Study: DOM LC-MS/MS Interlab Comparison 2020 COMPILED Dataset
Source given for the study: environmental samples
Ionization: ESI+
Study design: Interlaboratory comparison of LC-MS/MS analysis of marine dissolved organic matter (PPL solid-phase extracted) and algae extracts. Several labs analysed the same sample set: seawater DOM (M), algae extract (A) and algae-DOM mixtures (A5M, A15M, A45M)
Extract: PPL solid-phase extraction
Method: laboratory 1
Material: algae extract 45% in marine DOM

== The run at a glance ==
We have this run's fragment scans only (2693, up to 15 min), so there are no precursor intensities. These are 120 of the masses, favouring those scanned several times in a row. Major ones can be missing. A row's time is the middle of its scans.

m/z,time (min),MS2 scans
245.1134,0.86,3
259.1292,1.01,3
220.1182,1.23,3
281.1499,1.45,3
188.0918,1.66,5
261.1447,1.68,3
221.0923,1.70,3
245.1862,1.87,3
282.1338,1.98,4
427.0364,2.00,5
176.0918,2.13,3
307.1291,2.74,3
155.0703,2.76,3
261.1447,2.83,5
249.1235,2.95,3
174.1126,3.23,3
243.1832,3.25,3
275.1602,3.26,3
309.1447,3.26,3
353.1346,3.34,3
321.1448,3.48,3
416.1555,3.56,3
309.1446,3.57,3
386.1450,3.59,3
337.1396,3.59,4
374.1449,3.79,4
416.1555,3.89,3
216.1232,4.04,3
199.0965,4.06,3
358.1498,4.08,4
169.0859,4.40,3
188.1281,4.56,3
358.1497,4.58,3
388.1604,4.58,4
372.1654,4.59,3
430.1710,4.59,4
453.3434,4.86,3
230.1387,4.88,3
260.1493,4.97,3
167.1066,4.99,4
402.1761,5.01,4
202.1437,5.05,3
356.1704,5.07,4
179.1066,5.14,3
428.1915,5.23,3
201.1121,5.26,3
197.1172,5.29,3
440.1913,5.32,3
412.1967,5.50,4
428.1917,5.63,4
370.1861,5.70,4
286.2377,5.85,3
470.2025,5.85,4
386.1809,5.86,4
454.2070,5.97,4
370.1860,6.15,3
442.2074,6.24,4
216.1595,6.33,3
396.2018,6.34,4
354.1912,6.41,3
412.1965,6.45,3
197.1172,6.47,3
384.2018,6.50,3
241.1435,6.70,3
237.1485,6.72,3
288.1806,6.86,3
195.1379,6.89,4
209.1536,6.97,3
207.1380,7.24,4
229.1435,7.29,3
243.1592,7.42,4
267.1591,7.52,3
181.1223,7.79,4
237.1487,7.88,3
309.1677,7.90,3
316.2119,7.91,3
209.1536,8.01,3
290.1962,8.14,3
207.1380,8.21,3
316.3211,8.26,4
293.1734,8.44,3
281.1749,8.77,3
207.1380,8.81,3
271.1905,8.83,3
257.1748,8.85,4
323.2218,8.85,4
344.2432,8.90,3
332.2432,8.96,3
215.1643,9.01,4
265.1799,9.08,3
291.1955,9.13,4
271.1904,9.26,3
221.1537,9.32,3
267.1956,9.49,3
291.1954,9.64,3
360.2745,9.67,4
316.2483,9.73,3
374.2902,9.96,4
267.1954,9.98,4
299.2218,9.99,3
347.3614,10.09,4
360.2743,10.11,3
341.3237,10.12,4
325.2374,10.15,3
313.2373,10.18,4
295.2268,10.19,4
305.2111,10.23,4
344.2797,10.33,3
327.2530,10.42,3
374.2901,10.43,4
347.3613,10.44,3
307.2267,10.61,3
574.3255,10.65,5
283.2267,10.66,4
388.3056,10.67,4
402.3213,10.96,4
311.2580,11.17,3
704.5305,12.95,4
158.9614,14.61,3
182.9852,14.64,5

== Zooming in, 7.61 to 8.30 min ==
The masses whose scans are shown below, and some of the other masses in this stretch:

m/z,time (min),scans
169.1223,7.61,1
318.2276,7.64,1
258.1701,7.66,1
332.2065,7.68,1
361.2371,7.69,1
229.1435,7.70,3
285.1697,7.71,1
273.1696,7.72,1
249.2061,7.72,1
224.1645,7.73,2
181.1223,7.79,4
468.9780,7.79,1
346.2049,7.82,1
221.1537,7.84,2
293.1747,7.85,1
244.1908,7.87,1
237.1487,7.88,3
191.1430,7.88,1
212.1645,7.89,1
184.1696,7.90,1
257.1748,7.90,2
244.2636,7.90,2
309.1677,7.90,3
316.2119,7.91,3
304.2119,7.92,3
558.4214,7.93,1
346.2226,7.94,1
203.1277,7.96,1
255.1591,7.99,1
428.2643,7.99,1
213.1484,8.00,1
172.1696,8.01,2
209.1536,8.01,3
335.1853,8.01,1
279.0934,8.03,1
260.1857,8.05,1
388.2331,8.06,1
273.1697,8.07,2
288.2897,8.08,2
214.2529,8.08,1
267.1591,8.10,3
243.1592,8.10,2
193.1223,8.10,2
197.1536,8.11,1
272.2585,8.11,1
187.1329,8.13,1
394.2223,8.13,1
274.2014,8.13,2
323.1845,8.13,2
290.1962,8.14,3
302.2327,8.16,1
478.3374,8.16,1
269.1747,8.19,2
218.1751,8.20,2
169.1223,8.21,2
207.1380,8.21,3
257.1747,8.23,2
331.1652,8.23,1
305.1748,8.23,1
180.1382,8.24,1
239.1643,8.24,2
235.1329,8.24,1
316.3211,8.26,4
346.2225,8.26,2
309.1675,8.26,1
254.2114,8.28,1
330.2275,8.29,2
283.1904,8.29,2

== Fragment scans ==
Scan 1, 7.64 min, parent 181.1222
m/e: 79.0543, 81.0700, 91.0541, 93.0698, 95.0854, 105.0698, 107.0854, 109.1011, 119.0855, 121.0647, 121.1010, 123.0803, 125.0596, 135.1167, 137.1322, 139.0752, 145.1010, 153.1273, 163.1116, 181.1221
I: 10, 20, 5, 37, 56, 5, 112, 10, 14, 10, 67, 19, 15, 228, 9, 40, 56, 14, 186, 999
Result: Neutral formula C11H16O2 ([M+H]+); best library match Dihydroactinidiolide, SMILES CC1(C)CCCC2(C)OC(=O)C=C12. (Organoheterocyclic compounds > Benzofurans).
Peaks: 79.0543 = C6H7+ | 81.0700 = C6H9+ | 91.0541 = C7H7+ (C4H10O2 lost) | 93.0698 = C7H9+ (C4H8O2 lost) | 95.0854 = C7H11+ (C4H6O2 lost) | 105.0698 = C8H9+ (C3H8O2 lost) | 107.0854 = C8H11+ (C3H6O2 lost) | 109.1011 = C8H13+ (C3H4O2 lost) | 119.0855 = C9H11+ (C2H6O2 lost) | 121.0647 = C8H9O+ (C3H8O lost) | 123.0803 = C8H11O+ (C3H6O lost) | 125.0596 = C7H9O2+ (C4H8 lost) | 135.1167 = C10H15+ (CH2O2 lost) | 137.1322 = C10H17+ (CO2 lost) | 139.0752 = C8H11O2+ (C3H6 lost) | 145.1010 = C11H13+ (2 H2O lost) | 153.1273 = C10H17O+ (CO lost) | 163.1116 = C11H15O+ (H2O lost) | 181.1221 = C11H17O2+ (precursor)

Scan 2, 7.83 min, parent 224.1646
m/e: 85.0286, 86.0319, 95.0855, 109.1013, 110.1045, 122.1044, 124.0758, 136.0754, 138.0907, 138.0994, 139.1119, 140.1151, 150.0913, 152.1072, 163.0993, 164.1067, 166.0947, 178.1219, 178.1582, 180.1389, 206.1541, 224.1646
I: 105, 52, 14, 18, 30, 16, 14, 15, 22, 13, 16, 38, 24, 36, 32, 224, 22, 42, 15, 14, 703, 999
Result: Ion formula C13H22NO2+; adduct and structure open. Estimated probability 0.99.
Peaks: 85.0286 = C4H5O2+ | 152.1072 = C9H14NO+ (C4H8O lost) | 164.1067 = C10H14NO+ (C3H8O lost) | 178.1219 = C11H16NO+ (C2H6O lost) | 206.1541 = C13H20NO+ (H2O lost) | 224.1646 = C13H22NO2+ (precursor)

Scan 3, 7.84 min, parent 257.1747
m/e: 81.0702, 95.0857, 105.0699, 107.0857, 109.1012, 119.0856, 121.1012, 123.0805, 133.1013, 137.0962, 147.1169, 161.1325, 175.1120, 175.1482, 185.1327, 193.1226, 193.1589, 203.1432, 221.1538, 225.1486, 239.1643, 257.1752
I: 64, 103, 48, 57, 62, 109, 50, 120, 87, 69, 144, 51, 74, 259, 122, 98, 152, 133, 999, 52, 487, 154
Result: Likely formula C14H24O4 ([M+H]+, ion C14H25O4+). Estimated probability 0.93. Likely class: Fatty Acyls.
Peaks: 81.0702 = C6H9+ | 95.0857 = C7H11+ | 105.0699 = C8H9+ | 107.0857 = C8H11+ | 109.1012 = C8H13+ | 119.0856 = C9H11+ | 123.0805 = C8H11O+ | 133.1013 = C10H13+ | 137.0962 = C9H13O+ | 147.1169 = C11H15+ | 161.1325 = C12H17+ | 175.1120 = C12H15O+ | 175.1482 = C13H19+ | 185.1327 = C14H17+ | 193.1226 = C12H17O2+ | 193.1589 = C13H21O+ (CH2O2 + H2O lost) | 203.1432 = C14H19O+ (3 H2O lost) | 221.1538 = C14H21O2+ (2 H2O lost) | 225.1486 = C13H21O3+ (CH4O lost) | 239.1643 = C14H23O3+ (H2O lost) | 257.1752 = C14H25O4+ (precursor)

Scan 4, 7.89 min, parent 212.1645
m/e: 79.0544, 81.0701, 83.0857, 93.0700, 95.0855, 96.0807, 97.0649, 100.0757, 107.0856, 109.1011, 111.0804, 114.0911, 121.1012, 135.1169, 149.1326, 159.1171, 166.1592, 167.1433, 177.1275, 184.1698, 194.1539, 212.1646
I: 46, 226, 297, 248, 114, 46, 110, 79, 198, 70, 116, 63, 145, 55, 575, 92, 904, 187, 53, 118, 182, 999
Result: Ion formula C12H22NO2+; adduct and structure open. Estimated probability 1.00.
Peaks: 79.0544 = C6H7+ | 81.0701 = C6H9+ | 83.0857 = C6H11+ | 93.0700 = C7H9+ | 95.0855 = C7H11+ | 96.0807 = C6H10N+ | 97.0649 = C6H9O+ | 100.0757 = C5H10NO+ | 107.0856 = C8H11+ | 109.1011 = C8H13+ | 111.0804 = C7H11O+ | 114.0911 = C6H12NO+ (C6H10O lost) | 135.1169 = C10H15+ (C2H7NO2 lost) | 149.1326 = C11H17+ (CH5NO2 lost) | 159.1171 = C12H15+ (2 H2O + NH3 lost) | 166.1592 = C11H20N+ (CH2O2 lost) | 167.1433 = C11H19O+ (CH3NO lost) | 177.1275 = C12H17O+ (H2O + NH3 lost) | 184.1698 = C11H22NO+ (CO lost) | 194.1539 = C12H20NO+ (H2O lost) | 212.1646 = C12H22NO2+ (precursor)

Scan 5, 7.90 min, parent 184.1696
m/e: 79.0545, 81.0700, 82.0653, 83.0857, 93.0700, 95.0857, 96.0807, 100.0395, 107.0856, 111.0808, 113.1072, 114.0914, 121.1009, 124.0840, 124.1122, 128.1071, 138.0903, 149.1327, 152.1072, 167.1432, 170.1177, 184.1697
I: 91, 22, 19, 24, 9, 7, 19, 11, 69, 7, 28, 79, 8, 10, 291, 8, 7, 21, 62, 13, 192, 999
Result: Ion formula C11H22NO+; adduct and structure open. Estimated probability 0.98.
Peaks: 79.0545 = C6H7+ | 81.0700 = C6H9+ | 82.0653 = C5H8N+ | 83.0857 = C6H11+ | 96.0807 = C6H10N+ (C5H12O lost) | 107.0856 = C8H11+ | 114.0914 = C6H12NO+ (C5H10 lost) | 124.1122 = C8H14N+ (C3H8O lost) | 149.1327 = C11H17+ (H2O + NH3 lost) | 167.1432 = C11H19O+ (NH3 lost) | 184.1697 = C11H22NO+ (precursor)

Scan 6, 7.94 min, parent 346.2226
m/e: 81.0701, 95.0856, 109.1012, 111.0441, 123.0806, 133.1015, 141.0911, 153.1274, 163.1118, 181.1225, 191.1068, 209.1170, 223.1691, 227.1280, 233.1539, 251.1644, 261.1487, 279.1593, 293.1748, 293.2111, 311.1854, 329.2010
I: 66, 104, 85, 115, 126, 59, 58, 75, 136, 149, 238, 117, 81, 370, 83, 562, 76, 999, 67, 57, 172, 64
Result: Likely formula C17H28O6 ([M+NH4]+, ion C17H32NO6+). Estimated probability 0.99.
Peaks: 81.0701 = C6H9+ | 95.0856 = C7H11+ | 109.1012 = C8H13+ | 111.0441 = C6H7O2+ | 123.0806 = C8H11O+ | 133.1015 = C10H13+ | 141.0911 = C8H13O2+ | 153.1274 = C10H17O+ | 163.1118 = C11H15O+ | 181.1225 = C11H17O2+ | 223.1691 = C14H23O2+ | 227.1280 = C12H19O4+ | 233.1539 = C15H21O2+ | 251.1644 = C15H23O3+ | 261.1487 = C16H21O3+ | 279.1593 = C16H23O4+ | 293.1748 = C17H25O4+ (2 H2O + NH3 lost) | 311.1854 = C17H27O5+ (H2O + NH3 lost)

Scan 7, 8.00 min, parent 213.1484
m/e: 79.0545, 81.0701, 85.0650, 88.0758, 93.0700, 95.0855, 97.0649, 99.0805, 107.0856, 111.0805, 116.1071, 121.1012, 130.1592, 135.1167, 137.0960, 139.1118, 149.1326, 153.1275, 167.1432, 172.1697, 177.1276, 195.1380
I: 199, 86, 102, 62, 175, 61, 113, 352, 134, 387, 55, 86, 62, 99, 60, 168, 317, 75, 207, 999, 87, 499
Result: Likely formula C12H20O3 ([M+H]+, ion C12H21O3+). Estimated probability 0.92.
Peaks: 79.0545 = C6H7+ | 81.0701 = C6H9+ | 85.0650 = C5H9O+ | 93.0700 = C7H9+ | 95.0855 = C7H11+ | 97.0649 = C6H9O+ | 99.0805 = C6H11O+ | 107.0856 = C8H11+ | 111.0805 = C7H11O+ | 135.1167 = C10H15+ (C2H6O3 lost) | 137.0960 = C9H13O+ (C3H8O2 lost) | 139.1118 = C9H15O+ (C3H6O2 lost) | 149.1326 = C11H17+ (CH2O2 + H2O lost) | 153.1275 = C10H17O+ (C2H4O2 lost) | 167.1432 = C11H19O+ (CH2O2 lost) | 177.1276 = C12H17O+ (2 H2O lost) | 195.1380 = C12H19O2+ (H2O lost)

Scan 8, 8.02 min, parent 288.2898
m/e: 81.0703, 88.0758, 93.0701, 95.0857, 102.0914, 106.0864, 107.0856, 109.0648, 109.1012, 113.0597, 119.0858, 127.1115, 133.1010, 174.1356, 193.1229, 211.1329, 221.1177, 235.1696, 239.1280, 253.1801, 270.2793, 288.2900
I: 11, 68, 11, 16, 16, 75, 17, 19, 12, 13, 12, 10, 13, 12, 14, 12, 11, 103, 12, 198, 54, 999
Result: Ion formula C17H38NO2+; adduct and structure open.

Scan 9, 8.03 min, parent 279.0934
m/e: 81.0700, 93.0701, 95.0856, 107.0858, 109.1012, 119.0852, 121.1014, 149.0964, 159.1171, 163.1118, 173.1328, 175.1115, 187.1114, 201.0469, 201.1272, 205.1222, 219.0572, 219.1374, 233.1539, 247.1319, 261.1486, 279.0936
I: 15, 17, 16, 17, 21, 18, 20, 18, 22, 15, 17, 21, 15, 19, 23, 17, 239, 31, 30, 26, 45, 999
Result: Ion formula C18H16OP+; adduct and structure open.

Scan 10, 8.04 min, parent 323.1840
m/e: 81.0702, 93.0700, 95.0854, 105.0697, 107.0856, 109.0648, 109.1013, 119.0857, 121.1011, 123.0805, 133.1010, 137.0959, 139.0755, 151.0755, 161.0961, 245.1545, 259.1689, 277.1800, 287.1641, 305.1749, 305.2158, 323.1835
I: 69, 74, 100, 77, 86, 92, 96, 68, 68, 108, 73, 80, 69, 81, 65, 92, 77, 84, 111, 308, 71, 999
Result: Neutral losses: 2 H2O to 287.1641, CH2O2 + H2O to 259.1689. By mass alone: 151.0755 C9H11O2+, 139.0755 C8H11O2+, 137.0959 C9H13O+, 133.1010 C10H13+, 123.0805 C8H11O+, 119.0857 C9H11+, 109.1013 C8H13+, 109.0648 C7H9O+, 107.0856 C8H11+, 105.0697 C8H9+, 95.0854 C7H11+, 93.0700 C7H9+, 81.0702 C6H9+. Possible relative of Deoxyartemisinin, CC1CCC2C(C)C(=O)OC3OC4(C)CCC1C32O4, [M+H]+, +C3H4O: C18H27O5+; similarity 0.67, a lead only.

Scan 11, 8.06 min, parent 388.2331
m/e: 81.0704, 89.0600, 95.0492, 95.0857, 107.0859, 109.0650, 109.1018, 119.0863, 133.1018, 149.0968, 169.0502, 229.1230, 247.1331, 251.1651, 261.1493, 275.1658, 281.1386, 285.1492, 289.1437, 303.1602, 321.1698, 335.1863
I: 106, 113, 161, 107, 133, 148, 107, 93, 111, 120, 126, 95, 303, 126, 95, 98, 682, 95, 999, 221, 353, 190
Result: Likely formula C19H30O7 ([M+NH4]+, ion C19H34NO7+). Estimated probability 0.98.
Peaks: 81.0704 = C6H9+ | 89.0600 = C4H9O2+ | 95.0492 = C6H7O+ | 95.0857 = C7H11+ | 107.0859 = C8H11+ | 109.0650 = C7H9O+ | 109.1018 = C8H13+ | 119.0863 = C9H11+ | 133.1018 = C10H13+ | 149.0968 = C10H13O+ | 169.0502 = C8H9O4+ | 251.1651 = C15H23O3+ | 261.1493 = C16H21O3+ | 285.1492 = C18H21O3+ | 289.1437 = C17H21O4+ | 303.1602 = C18H23O4+ | 321.1698 = C18H25O5+ | 335.1863 = C19H27O5+ (2 H2O + NH3 lost)

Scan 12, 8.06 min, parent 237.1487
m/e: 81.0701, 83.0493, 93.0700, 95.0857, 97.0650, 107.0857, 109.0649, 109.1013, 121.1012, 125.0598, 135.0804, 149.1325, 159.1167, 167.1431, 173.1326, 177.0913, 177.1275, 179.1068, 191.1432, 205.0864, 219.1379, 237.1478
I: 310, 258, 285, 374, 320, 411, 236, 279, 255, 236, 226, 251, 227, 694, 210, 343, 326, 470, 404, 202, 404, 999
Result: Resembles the [M+H-2H2O]+ spectrum of Dihydroartemisinin (CC1CCC2C(C)C(O)OC3OC4(C)CCC1C32OO4, m/z 249.1485); the precursor differs by -C. That gives C14H21O3+. Treat the relationship as a lead only.
Peaks: 81.0701 = C6H9+ | 83.0493 = C5H7O+ | 93.0700 = C7H9+ | 95.0857 = C7H11+ | 97.0650 = C6H9O+ | 107.0857 = C8H11+ | 109.0649 = C7H9O+ | 109.1013 = C8H13+ | 125.0598 = C7H9O2+ | 135.0804 = C9H11O+ | 149.1325 = C11H17+ (C3H4O3 lost) | 159.1167 = C12H15+ (C2H6O3 lost) | 173.1326 = C13H17+ (CH2O2 + H2O lost) | 177.1275 = C12H17O+ (C2H4O2 lost) | 179.1068 = C11H15O2+ (C3H6O lost) | 191.1432 = C13H19O+ (CH2O2 lost) | 219.1379 = C14H19O2+ (H2O lost) | 237.1478 = C14H21O3+ (precursor)

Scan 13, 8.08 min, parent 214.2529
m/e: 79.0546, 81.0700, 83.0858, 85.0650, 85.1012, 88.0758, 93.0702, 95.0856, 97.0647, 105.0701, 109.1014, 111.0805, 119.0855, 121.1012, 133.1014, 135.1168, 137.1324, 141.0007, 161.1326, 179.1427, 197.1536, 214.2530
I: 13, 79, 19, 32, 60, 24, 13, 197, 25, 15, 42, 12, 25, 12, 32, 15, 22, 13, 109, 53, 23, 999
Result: Tentative composition C14H32N+.

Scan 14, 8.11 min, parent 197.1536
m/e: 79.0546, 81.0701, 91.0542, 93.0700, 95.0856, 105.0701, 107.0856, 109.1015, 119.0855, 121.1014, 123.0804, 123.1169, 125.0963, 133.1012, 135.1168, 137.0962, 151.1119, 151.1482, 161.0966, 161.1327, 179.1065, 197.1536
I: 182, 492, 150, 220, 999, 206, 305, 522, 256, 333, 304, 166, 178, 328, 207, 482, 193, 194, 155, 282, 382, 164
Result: Ion formula C12H21O2+; adduct and structure open. Estimated probability 1.00.
Peaks: 79.0546 = C6H7+ | 81.0701 = C6H9+ | 91.0542 = C7H7+ | 93.0700 = C7H9+ | 95.0856 = C7H11+ | 105.0701 = C8H9+ | 107.0856 = C8H11+ (C4H10O2 lost) | 109.1015 = C8H13+ (C4H8O2 lost) | 119.0855 = C9H11+ | 123.0804 = C8H11O+ (C4H10O lost) | 123.1169 = C9H15+ (C3H6O2 lost) | 125.0963 = C8H13O+ (C4H8O lost) | 133.1012 = C10H13+ | 135.1168 = C10H15+ (C2H6O2 lost) | 137.0962 = C9H13O+ (C3H8O lost) | 151.1119 = C10H15O+ (C2H6O lost) | 151.1482 = C11H19+ (CH2O2 lost) | 161.1327 = C12H17+ (2 H2O lost) | 197.1536 = C12H21O2+ (precursor)

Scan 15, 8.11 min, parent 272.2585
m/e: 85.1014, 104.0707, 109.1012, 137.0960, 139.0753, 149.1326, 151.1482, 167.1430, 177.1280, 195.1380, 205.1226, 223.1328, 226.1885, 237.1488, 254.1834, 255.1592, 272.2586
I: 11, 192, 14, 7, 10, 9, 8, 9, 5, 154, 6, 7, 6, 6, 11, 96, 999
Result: Ion formula C16H34NO2+; adduct and structure open.

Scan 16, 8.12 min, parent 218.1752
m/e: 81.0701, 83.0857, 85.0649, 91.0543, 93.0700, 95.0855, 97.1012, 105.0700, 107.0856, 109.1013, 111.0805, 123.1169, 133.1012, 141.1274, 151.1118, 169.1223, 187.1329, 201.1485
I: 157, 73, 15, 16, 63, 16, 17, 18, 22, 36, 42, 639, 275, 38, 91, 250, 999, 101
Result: Ion formula C11H24NO3+; adduct and structure open. Estimated probability 1.00. Likely class: Fatty Acyls.
Peaks: 81.0701 = C6H9+ | 83.0857 = C6H11+ | 93.0700 = C7H9+ | 111.0805 = C7H11O+ | 123.1169 = C9H15+ | 133.1012 = C10H13+ | 151.1118 = C10H15O+ | 169.1223 = C10H17O2+ | 187.1329 = C10H19O3+ (CH5N lost) | 201.1485 = C11H21O3+ (NH3 lost)

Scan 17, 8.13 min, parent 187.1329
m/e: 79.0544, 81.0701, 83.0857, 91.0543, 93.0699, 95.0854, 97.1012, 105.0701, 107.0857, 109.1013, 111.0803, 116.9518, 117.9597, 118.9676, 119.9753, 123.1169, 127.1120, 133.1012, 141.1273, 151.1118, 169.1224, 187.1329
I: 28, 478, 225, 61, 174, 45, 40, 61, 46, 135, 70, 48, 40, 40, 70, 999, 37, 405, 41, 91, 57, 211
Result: Ion formula C10H19O3+; adduct and structure open. May be an in-source fragment. Estimated probability 1.00.
Peaks: 81.0701 = C6H9+ | 83.0857 = C6H11+ | 91.0543 = C7H7+ | 93.0699 = C7H9+ | 95.0854 = C7H11+ (C3H8O3 lost) | 105.0701 = C8H9+ | 107.0857 = C8H11+ | 109.1013 = C8H13+ (C2H6O3 lost) | 111.0803 = C7H11O+ (C3H8O2 lost) | 123.1169 = C9H15+ (CH2O2 + H2O lost) | 133.1012 = C10H13+ (3 H2O lost) | 141.1273 = C9H17O+ (CH2O2 lost) | 151.1118 = C10H15O+ (2 H2O lost) | 169.1224 = C10H17O2+ (H2O lost) | 187.1329 = C10H19O3+ (precursor)

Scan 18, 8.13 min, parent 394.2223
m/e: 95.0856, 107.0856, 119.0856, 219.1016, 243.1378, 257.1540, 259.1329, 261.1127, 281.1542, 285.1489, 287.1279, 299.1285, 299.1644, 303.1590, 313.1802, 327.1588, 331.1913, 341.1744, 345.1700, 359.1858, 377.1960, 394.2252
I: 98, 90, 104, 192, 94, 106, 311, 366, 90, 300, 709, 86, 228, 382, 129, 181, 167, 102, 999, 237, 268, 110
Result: Likely formula C21H28O6 ([M+NH4]+, ion C21H32NO6+). Estimated probability 0.97.
Peaks: 95.0856 = C7H11+ | 107.0856 = C8H11+ | 119.0856 = C9H11+ | 219.1016 = C13H15O3+ | 243.1378 = C16H19O2+ | 257.1540 = C17H21O2+ | 259.1329 = C16H19O3+ | 261.1127 = C15H17O4+ | 281.1542 = C19H21O2+ | 285.1489 = C18H21O3+ | 299.1285 = C18H19O4+ | 299.1644 = C19H23O3+ | 303.1590 = C18H23O4+ (C3H9NO2 lost) | 313.1802 = C20H25O3+ | 327.1588 = C20H23O4+ | 331.1913 = C20H27O4+ (CH5NO2 lost) | 341.1744 = C21H25O4+ (2 H2O + NH3 lost) | 345.1700 = C20H25O5+ | 359.1858 = C21H27O5+ (H2O + NH3 lost) | 377.1960 = C21H29O6+ (NH3 lost) | 394.2252 = C21H32NO6+ (precursor)

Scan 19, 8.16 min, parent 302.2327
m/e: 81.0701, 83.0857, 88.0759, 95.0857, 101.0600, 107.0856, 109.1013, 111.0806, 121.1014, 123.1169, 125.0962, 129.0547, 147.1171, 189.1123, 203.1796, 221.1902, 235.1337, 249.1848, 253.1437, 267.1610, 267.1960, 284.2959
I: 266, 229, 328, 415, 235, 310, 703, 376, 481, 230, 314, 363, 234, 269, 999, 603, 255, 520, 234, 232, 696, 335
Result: Ion formula C16H32NO4+; adduct and structure open. Estimated probability 1.00.
Peaks: 81.0701 = C6H9+ | 83.0857 = C6H11+ | 95.0857 = C7H11+ | 101.0600 = C5H9O2+ | 107.0856 = C8H11+ | 109.1013 = C8H13+ | 111.0806 = C7H11O+ | 123.1169 = C9H15+ | 125.0962 = C8H13O+ | 129.0547 = C6H9O3+ | 147.1171 = C11H15+ | 189.1123 = C9H17O4+ | 203.1796 = C15H23+ | 221.1902 = C15H25O+ | 249.1848 = C16H25O2+ (2 H2O + NH3 lost) | 267.1960 = C16H27O3+ (H2O + NH3 lost)

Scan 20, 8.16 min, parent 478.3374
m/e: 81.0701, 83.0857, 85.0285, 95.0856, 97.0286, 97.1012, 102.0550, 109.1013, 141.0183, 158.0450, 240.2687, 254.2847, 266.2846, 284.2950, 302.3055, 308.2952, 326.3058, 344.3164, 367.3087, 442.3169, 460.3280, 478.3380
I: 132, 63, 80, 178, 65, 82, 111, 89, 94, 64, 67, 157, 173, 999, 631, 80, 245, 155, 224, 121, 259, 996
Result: Ion formula C24H48NO8+; adduct and structure open. Estimated probability 0.96.
Peaks: 81.0701 = C6H9+ | 83.0857 = C6H11+ | 85.0285 = C4H5O2+ | 95.0856 = C7H11+ | 97.0286 = C5H5O2+ | 97.1012 = C7H13+ | 102.0550 = C4H8NO2+ | 109.1013 = C8H13+ | 141.0183 = C6H5O4+ | 158.0450 = C6H8NO4+ | 240.2687 = C16H34N+ | 254.2847 = C17H36N+ | 266.2846 = C18H36N+ | 284.2950 = C18H38NO+ | 302.3055 = C18H40NO2+ | 308.2952 = C20H38NO+ | 326.3058 = C20H40NO2+ | 344.3164 = C20H42NO3+ | 442.3169 = C24H44NO6+ (2 H2O lost) | 460.3280 = C24H46NO7+ (H2O lost) | 478.3380 = C24H48NO8+ (precursor)

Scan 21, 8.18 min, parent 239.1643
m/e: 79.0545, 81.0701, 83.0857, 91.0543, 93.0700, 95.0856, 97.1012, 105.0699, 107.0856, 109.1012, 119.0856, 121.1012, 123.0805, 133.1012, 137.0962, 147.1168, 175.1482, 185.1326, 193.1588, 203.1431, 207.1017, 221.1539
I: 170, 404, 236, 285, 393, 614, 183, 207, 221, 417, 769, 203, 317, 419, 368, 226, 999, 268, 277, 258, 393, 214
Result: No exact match. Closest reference: Brassylic acid, O=C(O)CCCCCCCCCCCC(=O)O ([M+H-H2O]+ 227.1642), shifted by +12.0000 (+C). That gives C14H23O3+. Treat the relationship as a lead only.
Peaks: 79.0545 = C6H7+ | 81.0701 = C6H9+ | 83.0857 = C6H11+ | 91.0543 = C7H7+ | 93.0700 = C7H9+ | 95.0856 = C7H11+ | 97.1012 = C7H13+ | 105.0699 = C8H9+ | 107.0856 = C8H11+ | 109.1012 = C8H13+ | 119.0856 = C9H11+ | 123.0805 = C8H11O+ | 133.1012 = C10H13+ | 137.0962 = C9H13O+ | 147.1168 = C11H15+ (C3H8O3 lost) | 175.1482 = C13H19+ (CH2O2 + H2O lost) | 185.1326 = C14H17+ (3 H2O lost) | 193.1588 = C13H21O+ (CH2O2 lost) | 203.1431 = C14H19O+ (2 H2O lost) | 221.1539 = C14H21O2+ (H2O lost)

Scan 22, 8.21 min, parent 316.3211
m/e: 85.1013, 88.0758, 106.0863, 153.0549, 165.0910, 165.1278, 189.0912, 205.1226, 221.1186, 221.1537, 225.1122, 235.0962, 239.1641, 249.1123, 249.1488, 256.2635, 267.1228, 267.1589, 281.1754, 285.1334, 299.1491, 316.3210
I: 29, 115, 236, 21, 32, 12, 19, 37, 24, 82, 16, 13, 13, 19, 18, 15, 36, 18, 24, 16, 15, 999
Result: Ion formula C19H42NO2+; adduct and structure open. Estimated probability 0.95.
Peaks: 85.1013 = C6H13+ | 88.0758 = C4H10NO+ | 106.0863 = C4H12NO2+ | 256.2635 = C16H34NO+ (C3H8O lost) | 316.3210 = C19H42NO2+ (precursor)

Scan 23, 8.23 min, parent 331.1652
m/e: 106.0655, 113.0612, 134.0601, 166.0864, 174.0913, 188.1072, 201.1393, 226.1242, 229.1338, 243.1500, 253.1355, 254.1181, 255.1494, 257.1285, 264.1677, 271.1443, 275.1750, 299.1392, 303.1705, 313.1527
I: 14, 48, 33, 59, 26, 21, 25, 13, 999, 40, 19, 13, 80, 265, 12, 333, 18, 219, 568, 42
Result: Likely formula C18H22N2O4 ([M+H]+, ion C18H23N2O4+). Estimated probability 0.87.
Peaks: 166.0864 = C9H12NO2+ | 229.1338 = C14H17N2O+ | 243.1500 = C15H19N2O+ (C3H4O3 lost) | 255.1494 = C16H19N2O+ (C2H4O3 lost) | 257.1285 = C15H17N2O2+ (C3H6O2 lost) | 271.1443 = C16H19N2O2+ (C2H4O2 lost) | 299.1392 = C17H19N2O3+ (CH4O lost) | 303.1705 = C17H23N2O3+ (CO lost)

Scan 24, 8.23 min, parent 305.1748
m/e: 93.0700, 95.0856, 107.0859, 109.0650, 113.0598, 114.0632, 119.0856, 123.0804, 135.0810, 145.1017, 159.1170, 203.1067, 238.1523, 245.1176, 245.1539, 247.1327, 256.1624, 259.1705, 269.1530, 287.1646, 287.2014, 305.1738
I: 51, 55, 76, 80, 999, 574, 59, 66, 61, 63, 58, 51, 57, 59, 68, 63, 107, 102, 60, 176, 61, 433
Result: Ion formula C18H25O4+; adduct and structure open. Estimated probability 0.99.
Peaks: 93.0700 = C7H9+ | 95.0856 = C7H11+ | 107.0859 = C8H11+ | 109.0650 = C7H9O+ | 113.0598 = C6H9O2+ | 119.0856 = C9H11+ | 123.0804 = C8H11O+ | 135.0810 = C9H11O+ | 145.1017 = C11H13+ | 159.1170 = C12H15+ | 203.1067 = C13H15O2+ | 245.1176 = C15H17O3+ (C3H8O lost) | 245.1539 = C16H21O2+ (C2H4O2 lost) | 247.1327 = C15H19O3+ (C3H6O lost) | 269.1530 = C18H21O2+ (2 H2O lost) | 287.1646 = C18H23O3+ (H2O lost) | 305.1738 = C18H25O4+ (precursor)

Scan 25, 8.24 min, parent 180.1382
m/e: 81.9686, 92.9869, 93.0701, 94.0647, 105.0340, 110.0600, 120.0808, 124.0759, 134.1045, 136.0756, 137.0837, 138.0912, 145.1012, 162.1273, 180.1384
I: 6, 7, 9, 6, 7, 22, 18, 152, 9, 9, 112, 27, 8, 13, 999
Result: Ion formula C11H18NO+; adduct and structure open. Estimated probability 1.00.
Peaks: 93.0701 = C7H9+ (C4H9NO lost) | 110.0600 = C6H8NO+ (C5H10 lost) | 120.0808 = C8H10N+ (C3H8O lost) | 124.0759 = C7H10NO+ (C4H8 lost) | 136.0756 = C8H10NO+ (C3H8 lost) | 137.0837 = C8H11NO+• | 138.0912 = C8H12NO+ (C3H6 lost) | 145.1012 = C11H13+ (H2O + NH3 lost) | 162.1273 = C11H16N+ (H2O lost) | 180.1384 = C11H18NO+ (precursor)

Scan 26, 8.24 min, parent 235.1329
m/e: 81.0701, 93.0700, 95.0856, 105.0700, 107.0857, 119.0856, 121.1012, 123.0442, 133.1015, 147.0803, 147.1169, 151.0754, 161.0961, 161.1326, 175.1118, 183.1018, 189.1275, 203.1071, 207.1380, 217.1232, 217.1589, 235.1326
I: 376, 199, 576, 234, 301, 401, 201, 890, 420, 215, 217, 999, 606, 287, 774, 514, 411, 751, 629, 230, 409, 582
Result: Ion formula C14H19O3+; adduct and structure open. Estimated probability 1.00.
Peaks: 81.0701 = C6H9+ | 93.0700 = C7H9+ | 95.0856 = C7H11+ | 105.0700 = C8H9+ | 107.0857 = C8H11+ | 119.0856 = C9H11+ | 123.0442 = C7H7O2+ | 133.1015 = C10H13+ | 147.0803 = C10H11O+ (C4H8O2 lost) | 147.1169 = C11H15+ (C3H4O3 lost) | 151.0754 = C9H11O2+ (C5H8O lost) | 161.0961 = C11H13O+ (C3H6O2 lost) | 161.1326 = C12H17+ (C2H2O3 lost) | 175.1118 = C12H15O+ (C2H4O2 lost) | 183.1018 = C10H15O3+ (C4H4 lost) | 189.1275 = C13H17O+ (CH2O2 lost) | 203.1071 = C13H15O2+ (CH4O lost) | 207.1380 = C13H19O2+ (CO lost) | 217.1232 = C14H17O2+ (H2O lost) | 235.1326 = C14H19O3+ (precursor)

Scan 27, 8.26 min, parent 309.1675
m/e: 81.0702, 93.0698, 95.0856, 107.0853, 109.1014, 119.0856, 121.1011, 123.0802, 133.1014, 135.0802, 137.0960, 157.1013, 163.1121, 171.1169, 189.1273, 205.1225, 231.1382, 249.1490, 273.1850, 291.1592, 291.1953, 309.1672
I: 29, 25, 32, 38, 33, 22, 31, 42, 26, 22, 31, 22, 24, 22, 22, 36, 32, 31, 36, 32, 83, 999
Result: Likely formula C15H26O5 ([M+Na]+, ion C15H26NaO5+). Another ion of the same compound would help confirm this. Estimated probability 0.87.
Peaks: 81.0702 = C6H9+ | 93.0698 = C7H9+ | 95.0856 = C7H11+ | 107.0853 = C8H11+ | 109.1014 = C8H13+ | 119.0856 = C9H11+ | 123.0802 = C8H11O+ | 133.1014 = C10H13+ | 135.0802 = C9H11O+ | 137.0960 = C9H13O+ | 157.1013 = C12H13+ | 163.1121 = C11H15O+ | 171.1169 = C13H15+ | 189.1273 = C13H17O+ | 205.1225 = C13H17O2+ | 231.1382 = C15H19O2+ | 249.1490 = C15H21O3+ | 309.1672 = C15H26NaO5+ (precursor)

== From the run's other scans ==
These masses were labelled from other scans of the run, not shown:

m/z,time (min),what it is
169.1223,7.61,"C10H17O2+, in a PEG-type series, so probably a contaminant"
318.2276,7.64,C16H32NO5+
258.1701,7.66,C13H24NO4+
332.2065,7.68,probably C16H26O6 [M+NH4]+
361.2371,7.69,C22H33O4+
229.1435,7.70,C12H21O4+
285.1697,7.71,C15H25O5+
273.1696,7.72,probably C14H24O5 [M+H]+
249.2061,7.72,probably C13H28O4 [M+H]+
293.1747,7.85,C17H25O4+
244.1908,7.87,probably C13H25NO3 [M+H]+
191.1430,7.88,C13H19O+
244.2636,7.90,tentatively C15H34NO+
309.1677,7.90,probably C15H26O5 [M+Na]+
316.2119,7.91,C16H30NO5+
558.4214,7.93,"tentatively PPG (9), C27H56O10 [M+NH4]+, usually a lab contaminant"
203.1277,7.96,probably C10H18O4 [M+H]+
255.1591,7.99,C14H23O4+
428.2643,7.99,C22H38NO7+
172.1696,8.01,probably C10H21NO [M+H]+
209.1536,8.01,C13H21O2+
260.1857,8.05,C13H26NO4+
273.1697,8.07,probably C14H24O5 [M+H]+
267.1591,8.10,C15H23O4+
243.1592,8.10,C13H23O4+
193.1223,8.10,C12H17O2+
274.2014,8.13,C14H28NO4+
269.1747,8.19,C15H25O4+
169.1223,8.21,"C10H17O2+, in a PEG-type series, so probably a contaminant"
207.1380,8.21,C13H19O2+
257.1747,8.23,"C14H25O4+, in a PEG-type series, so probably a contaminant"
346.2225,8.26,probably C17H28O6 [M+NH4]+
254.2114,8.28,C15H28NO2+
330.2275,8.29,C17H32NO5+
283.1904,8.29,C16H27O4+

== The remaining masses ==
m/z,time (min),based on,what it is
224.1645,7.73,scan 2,C13H22NO2+
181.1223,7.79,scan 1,"putatively Dihydroactinidiolide, C11H16O2 [M+H]+"
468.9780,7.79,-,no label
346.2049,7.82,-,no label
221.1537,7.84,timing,"probably [M+H-2H2O]+ of the molecule that gives 257.1748 (C14H24O4), in a PEG-type series, so probably a contaminant"
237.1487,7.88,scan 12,C14H21O3+
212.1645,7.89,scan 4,C12H22NO2+
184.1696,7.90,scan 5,C11H22NO+
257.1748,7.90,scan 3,"probably C14H24O4 [M+H]+, in a PEG-type series, so probably a contaminant"
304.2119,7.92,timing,probably [M+NH4]+ of the molecule that gives 309.1677 (C15H26O5)
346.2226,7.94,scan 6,probably C17H28O6 [M+NH4]+
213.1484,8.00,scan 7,"probably C12H20O3 [M+H]+, in a PEG-type series, so probably a contaminant"
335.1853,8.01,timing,probably [M+H-2H2O]+ of the molecule that gives 388.2331 (C19H30O7)
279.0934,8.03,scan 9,probably C18H16OP+
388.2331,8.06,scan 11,probably C19H30O7 [M+NH4]+
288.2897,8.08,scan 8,probably C17H38NO2+
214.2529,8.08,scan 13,tentatively C14H32N+
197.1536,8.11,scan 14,C12H21O2+
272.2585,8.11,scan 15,probably C16H34NO2+
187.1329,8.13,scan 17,C10H19O3+
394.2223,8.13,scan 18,probably C21H28O6 [M+NH4]+
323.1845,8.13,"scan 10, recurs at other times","no label (perhaps background, or a peak's tail)"
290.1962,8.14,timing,probably [M+NH4]+ of the molecule that gives 273.1697 (C14H24O5)
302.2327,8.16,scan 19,C16H32NO4+
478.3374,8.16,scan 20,C24H48NO8+
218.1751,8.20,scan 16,C11H24NO3+
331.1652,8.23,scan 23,probably C18H22N2O4 [M+H]+
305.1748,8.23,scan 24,C18H25O4+
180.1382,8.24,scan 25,C11H18NO+
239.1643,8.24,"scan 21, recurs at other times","C14H23O3+ (perhaps background, or a peak's tail)"
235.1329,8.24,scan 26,C14H19O3+
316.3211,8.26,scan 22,C19H42NO2+
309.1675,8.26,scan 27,probably C15H26O5 [M+Na]+

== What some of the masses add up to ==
- At 7.90 min, 2 masses probably come from one molecule, C14H24O4, in a PEG-type series, so probably a contaminant: 257.1748 [M+H]+ and 221.1537 [M+H-2H2O]+.
- At 7.90 min, 2 masses probably come from one molecule, C15H26O5: 309.1677 [M+Na]+ and 304.2119 [M+NH4]+.
- At 8.06 min, 2 masses probably come from one molecule, C19H30O7: 388.2331 [M+NH4]+ and 335.1853 [M+H-2H2O]+.
- At 8.07 min, 2 masses probably come from one molecule, C14H24O5: 273.1697 [M+H]+ and 290.1962 [M+NH4]+.